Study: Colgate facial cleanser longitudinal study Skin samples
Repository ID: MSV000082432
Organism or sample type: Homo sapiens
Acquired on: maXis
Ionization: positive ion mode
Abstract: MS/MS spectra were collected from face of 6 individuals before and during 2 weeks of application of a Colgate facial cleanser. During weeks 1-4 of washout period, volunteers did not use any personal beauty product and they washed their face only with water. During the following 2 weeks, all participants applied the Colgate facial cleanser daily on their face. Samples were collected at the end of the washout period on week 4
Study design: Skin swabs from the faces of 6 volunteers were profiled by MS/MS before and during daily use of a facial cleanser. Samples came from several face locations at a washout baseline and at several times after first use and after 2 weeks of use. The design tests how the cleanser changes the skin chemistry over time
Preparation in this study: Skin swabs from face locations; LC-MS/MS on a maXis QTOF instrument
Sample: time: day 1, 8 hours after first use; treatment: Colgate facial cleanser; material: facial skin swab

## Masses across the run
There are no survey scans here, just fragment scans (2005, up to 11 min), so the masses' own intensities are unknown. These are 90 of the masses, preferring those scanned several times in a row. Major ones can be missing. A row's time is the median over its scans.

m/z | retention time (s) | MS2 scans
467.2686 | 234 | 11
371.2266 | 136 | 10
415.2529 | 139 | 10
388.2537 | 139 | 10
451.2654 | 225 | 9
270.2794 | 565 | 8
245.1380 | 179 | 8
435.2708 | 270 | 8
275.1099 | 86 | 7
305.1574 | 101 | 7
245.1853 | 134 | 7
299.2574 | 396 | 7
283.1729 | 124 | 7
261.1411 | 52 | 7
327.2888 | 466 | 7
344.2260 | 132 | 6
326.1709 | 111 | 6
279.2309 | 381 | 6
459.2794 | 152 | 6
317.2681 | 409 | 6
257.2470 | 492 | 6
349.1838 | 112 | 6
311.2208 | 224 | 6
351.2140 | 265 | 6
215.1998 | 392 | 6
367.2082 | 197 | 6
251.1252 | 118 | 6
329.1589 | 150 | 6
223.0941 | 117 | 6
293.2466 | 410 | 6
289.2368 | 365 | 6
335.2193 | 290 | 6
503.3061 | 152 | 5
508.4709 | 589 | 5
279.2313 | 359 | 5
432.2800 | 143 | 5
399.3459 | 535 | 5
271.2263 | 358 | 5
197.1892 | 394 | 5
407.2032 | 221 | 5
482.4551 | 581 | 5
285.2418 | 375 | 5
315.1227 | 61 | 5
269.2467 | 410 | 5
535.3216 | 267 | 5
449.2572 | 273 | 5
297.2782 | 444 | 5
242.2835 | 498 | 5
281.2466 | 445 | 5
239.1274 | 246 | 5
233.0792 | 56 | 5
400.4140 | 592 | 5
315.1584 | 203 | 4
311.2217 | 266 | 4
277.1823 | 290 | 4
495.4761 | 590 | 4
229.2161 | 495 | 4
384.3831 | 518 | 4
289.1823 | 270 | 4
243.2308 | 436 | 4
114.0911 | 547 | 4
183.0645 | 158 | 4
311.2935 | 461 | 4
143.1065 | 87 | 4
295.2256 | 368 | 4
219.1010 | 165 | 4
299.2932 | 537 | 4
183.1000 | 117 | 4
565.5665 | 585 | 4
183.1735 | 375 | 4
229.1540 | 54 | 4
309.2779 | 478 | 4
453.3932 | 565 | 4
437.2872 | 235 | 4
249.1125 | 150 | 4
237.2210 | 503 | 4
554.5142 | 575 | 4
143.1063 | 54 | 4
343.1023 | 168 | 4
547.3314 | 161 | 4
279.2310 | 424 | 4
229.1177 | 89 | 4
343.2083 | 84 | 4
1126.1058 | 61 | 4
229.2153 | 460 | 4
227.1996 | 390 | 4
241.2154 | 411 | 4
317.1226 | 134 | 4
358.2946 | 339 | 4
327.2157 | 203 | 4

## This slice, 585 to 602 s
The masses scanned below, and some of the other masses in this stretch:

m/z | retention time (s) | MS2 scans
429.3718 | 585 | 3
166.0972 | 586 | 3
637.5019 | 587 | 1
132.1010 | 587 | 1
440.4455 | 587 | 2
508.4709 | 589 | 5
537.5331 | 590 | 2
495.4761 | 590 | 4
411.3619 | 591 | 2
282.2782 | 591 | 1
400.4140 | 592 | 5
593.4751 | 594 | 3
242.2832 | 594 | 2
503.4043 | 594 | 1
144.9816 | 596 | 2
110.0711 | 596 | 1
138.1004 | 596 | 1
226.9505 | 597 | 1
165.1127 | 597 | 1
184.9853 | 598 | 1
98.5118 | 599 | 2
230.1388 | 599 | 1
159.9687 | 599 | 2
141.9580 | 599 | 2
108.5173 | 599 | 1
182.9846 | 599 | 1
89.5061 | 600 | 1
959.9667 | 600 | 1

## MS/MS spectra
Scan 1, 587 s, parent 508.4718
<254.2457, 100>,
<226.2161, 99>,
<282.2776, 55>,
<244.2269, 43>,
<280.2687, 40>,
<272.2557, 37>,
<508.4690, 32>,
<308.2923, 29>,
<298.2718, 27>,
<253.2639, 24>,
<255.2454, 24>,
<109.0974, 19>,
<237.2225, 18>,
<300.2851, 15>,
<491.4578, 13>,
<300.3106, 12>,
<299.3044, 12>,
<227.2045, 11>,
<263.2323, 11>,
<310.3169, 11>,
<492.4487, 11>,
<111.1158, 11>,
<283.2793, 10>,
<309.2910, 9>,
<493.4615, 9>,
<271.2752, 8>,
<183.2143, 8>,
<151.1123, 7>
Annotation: Ion formula probably C32H62NO3+. Estimated probability 0.85.
Candidates for C32H61NO3 [M+H]+, with the chance of each:
  2-acetamidododecyl octadec-9-enoate, CCCCCCCCC=CCCCCCCCC(=O)OCC(CCCCCCCCCC)NC(C)=O 6%
  CCCCCCCCC=CCCCCCCCC(=O)OC(C)(C)CCCCCCCCCNC(C)=O (in silico) 4%
  not listed 90%
Assigned peaks:
  508.4690 precursor
  308.2923 C20H38NO+
  298.2718 C18H36NO2+
  282.2776 C18H36NO+
  272.2557 C16H34NO2+
  254.2457 C16H32NO+
  244.2269 C14H30NO2+
  237.2225 C16H29O+
  226.2161 C14H28NO+
  151.1123 C10H15O+
  111.1158 C8H15+

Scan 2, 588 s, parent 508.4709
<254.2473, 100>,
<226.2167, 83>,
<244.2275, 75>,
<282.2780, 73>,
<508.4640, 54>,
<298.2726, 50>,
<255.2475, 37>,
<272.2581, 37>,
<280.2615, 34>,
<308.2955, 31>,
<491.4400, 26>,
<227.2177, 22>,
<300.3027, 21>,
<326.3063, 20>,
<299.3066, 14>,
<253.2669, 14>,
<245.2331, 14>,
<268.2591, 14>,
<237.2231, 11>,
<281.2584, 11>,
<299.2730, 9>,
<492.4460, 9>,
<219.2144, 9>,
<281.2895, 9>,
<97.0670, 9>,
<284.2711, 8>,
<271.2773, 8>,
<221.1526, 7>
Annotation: Formula candidates: C32H62NO3+ 0.71. Assuming C32H62NO3+: assigned ions: 326.3063 C20H40NO2+, 308.2955 C20H38NO+, 298.2726 C18H36NO2+, 282.2780 C18H36NO+, 280.2615 C18H34NO+, 272.2581 C16H34NO2+, 254.2473 C16H32NO+, 244.2275 C14H30NO2+, 226.2167 C14H28NO+, 221.1526 C14H21O2+.

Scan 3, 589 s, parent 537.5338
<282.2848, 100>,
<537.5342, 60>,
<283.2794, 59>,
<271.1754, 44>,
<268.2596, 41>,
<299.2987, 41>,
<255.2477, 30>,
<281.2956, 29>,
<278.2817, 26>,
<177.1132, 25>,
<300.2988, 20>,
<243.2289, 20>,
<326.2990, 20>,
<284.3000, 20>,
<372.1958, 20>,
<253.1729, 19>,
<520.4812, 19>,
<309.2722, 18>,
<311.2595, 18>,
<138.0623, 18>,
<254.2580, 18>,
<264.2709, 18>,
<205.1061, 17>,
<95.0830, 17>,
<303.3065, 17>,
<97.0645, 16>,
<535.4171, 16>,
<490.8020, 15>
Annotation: Ion formula probably C34H69N2O2+. Much of the strong signal is not assigned to this ion.

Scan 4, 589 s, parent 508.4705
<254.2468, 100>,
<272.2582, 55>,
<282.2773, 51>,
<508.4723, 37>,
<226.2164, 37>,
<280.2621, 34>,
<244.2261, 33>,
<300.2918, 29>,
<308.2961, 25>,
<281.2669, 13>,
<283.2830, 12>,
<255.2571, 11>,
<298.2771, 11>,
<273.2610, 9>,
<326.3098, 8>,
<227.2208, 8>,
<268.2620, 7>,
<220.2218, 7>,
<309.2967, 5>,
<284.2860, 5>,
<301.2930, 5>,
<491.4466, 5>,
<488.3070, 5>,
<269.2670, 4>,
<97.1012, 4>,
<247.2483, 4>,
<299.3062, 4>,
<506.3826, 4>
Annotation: Ion formula probably C32H62NO3+. Estimated probability 0.84.
Assigned peaks:
  508.4723 precursor
  491.4466 C32H59O3+
  308.2961 C20H38NO+
  282.2773 C18H36NO+
  280.2621 C18H34NO+
  272.2582 C16H34NO2+
  268.2620 C17H34NO+
  254.2468 C16H32NO+
  244.2261 C14H30NO2+
  226.2164 C14H28NO+
  97.1012 C7H13+

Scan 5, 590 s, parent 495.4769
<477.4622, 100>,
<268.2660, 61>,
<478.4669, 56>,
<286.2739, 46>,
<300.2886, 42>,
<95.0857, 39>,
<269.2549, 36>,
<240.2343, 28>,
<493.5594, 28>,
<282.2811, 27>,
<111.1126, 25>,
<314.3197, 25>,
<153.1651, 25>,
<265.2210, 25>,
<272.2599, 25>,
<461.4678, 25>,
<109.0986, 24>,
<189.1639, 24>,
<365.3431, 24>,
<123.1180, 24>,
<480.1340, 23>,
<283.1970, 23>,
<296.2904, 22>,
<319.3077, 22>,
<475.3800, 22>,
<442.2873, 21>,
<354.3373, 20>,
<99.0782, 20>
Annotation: Ion formula probably C32H63O3+. Much of the strong signal is not assigned to this ion.

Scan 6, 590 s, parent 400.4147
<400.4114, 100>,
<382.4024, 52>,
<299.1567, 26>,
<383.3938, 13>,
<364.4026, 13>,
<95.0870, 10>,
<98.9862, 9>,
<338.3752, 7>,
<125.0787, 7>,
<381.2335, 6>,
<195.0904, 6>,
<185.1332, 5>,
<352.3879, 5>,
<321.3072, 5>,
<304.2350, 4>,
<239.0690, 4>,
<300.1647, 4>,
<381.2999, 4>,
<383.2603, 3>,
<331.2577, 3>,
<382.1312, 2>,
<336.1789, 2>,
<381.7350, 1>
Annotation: Ion formula C25H54NO2+; adduct and structure open.

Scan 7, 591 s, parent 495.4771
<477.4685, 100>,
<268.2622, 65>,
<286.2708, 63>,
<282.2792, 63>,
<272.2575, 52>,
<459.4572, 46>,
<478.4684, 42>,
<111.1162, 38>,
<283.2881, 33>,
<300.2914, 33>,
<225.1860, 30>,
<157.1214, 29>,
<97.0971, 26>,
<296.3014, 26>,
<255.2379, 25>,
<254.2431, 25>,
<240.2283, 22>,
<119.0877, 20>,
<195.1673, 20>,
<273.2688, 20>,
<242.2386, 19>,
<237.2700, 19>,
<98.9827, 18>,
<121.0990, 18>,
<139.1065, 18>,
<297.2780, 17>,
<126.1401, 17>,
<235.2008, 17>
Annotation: Ion formula probably C32H63O3+. Much of the strong signal is not assigned to this ion.

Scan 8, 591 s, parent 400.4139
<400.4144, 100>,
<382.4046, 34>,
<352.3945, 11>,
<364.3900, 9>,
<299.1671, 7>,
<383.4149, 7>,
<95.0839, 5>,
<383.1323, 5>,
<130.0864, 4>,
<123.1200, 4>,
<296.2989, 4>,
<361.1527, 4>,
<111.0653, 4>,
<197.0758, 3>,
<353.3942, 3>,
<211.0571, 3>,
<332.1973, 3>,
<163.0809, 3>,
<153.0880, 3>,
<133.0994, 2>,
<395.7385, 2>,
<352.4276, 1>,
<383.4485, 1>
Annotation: Ion formula probably C25H54NO2+. Estimated probability 0.81.
Assigned peaks:
  400.4144 precursor
  382.4046 C25H52NO+
  364.3900 C25H50N+
  352.3945 C24H50N+
  95.0839 C7H11+

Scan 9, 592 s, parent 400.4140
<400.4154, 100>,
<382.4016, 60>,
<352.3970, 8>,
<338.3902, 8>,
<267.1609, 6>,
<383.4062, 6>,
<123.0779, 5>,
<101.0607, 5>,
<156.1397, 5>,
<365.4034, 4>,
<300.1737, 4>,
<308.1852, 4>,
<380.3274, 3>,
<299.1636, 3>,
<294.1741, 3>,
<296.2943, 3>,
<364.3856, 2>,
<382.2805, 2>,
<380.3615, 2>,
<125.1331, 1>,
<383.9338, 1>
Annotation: Ion formula probably C25H54NO2+. Estimated probability 0.82.
Candidates for C25H53NO2 [M+H]+, with the chance of each:
  2-(methylamino)tetracosane-1,1-diol, CCCCCCCCCCCCCCCCCCCCCCC(NC)C(O)O 12%
  22-(3-hydroxypropylamino)docosan-1-ol, OCCCCCCCCCCCCCCCCCCCCCCNCCCO 3%
  not listed 85%
Assigned peaks:
  400.4154 precursor
  382.4016 C25H52NO+
  101.0607 C5H9O2+

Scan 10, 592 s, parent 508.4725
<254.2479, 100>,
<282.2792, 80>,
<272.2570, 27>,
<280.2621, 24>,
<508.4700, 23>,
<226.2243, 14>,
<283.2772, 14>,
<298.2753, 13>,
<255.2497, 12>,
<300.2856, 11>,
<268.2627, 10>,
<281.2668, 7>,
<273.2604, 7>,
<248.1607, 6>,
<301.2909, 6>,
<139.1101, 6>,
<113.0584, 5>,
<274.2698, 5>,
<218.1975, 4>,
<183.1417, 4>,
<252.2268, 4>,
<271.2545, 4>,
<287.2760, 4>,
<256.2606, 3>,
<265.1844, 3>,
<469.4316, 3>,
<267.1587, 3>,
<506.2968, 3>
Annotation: Ion formula probably C32H62NO3+. A better scan would help confirm this. Estimated probability 0.82.
Assigned peaks:
  508.4700 precursor
  298.2753 C18H36NO2+
  282.2792 C18H36NO+
  280.2621 C18H34NO+
  272.2570 C16H34NO2+
  268.2627 C17H34NO+
  254.2479 C16H32NO+
  139.1101 C9H15O+
  113.0584 C6H9O2+

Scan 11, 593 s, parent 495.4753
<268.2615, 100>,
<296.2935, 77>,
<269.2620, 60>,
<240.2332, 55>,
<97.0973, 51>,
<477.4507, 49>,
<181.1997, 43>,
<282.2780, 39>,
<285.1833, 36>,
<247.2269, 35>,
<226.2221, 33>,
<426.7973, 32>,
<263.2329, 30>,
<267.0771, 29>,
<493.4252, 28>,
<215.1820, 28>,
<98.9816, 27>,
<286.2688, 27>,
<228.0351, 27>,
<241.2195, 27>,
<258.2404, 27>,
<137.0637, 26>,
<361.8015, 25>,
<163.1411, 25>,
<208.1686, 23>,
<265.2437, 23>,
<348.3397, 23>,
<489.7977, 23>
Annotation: Ion formula probably C32H63O3+. Much of the strong signal is not assigned to this ion.

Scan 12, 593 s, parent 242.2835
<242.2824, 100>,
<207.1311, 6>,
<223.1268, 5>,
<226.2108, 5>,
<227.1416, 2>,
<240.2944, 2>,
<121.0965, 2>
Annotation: Ion formula probably C16H36N+.

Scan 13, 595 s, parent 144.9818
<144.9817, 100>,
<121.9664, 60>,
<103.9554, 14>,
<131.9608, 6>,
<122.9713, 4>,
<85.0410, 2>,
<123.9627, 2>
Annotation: Ion formula probably C5H2N2NaS+. A better scan would help confirm this.

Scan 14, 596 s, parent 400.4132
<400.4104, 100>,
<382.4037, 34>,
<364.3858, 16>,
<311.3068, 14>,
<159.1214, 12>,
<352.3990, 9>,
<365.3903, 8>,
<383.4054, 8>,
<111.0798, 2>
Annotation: Ion formula probably C25H54NO2+.

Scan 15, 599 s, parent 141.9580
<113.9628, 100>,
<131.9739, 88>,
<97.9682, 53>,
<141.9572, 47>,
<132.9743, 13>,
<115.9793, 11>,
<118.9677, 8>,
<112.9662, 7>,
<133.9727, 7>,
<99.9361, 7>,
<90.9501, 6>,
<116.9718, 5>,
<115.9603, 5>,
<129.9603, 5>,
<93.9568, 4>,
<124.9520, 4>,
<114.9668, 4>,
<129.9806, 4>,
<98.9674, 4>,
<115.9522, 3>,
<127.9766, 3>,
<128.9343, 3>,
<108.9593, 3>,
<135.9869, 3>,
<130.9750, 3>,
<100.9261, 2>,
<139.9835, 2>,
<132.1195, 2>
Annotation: Reads as inorganic or metal-containing ion. Estimated probability 0.80.

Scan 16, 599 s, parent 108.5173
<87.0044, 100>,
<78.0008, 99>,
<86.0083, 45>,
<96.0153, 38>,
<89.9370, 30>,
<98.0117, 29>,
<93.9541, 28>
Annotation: Reads as inorganic or metal-containing ion. A better scan would help confirm this. Estimated probability 0.75.

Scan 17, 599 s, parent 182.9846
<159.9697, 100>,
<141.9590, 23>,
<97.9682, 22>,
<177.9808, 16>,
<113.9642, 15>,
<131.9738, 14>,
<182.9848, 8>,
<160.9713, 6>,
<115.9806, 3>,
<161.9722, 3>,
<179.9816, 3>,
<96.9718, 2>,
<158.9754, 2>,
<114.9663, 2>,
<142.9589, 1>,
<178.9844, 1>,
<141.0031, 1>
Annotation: Reads as inorganic or metal-containing ion. Estimated probability 0.80.

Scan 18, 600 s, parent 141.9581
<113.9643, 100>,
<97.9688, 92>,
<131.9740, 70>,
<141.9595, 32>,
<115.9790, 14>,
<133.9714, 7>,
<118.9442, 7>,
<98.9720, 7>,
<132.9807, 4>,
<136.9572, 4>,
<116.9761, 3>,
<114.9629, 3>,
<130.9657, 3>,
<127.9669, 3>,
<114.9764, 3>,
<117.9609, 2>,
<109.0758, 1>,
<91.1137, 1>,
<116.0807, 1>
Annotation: Reads as inorganic or metal-containing ion. Estimated probability 0.80.

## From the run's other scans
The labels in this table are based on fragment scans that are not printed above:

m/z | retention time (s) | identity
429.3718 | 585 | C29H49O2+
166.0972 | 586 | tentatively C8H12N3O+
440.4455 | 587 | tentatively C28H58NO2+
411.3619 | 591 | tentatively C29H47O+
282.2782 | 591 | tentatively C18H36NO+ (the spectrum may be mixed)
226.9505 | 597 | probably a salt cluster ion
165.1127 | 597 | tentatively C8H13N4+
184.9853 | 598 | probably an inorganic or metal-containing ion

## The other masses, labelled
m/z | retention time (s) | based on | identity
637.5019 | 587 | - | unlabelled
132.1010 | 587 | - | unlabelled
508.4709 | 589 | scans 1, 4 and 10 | tentatively C32H62NO3+
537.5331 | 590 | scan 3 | tentatively C34H69N2O2+ (the spectrum may be mixed)
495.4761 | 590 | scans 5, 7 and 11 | tentatively C32H63O3+ (the spectrum may be mixed)
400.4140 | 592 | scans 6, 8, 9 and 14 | probably C25H54NO2+
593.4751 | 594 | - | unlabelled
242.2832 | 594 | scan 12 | tentatively C16H36N+
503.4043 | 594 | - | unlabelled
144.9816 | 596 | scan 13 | tentatively C5H2N2NaS+
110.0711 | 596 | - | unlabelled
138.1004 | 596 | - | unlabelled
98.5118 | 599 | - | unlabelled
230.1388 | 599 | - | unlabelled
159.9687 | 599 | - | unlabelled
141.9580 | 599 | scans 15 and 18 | probably an inorganic or metal-containing ion
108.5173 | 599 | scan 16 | probably an inorganic or metal-containing ion
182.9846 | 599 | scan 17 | probably an inorganic or metal-containing ion
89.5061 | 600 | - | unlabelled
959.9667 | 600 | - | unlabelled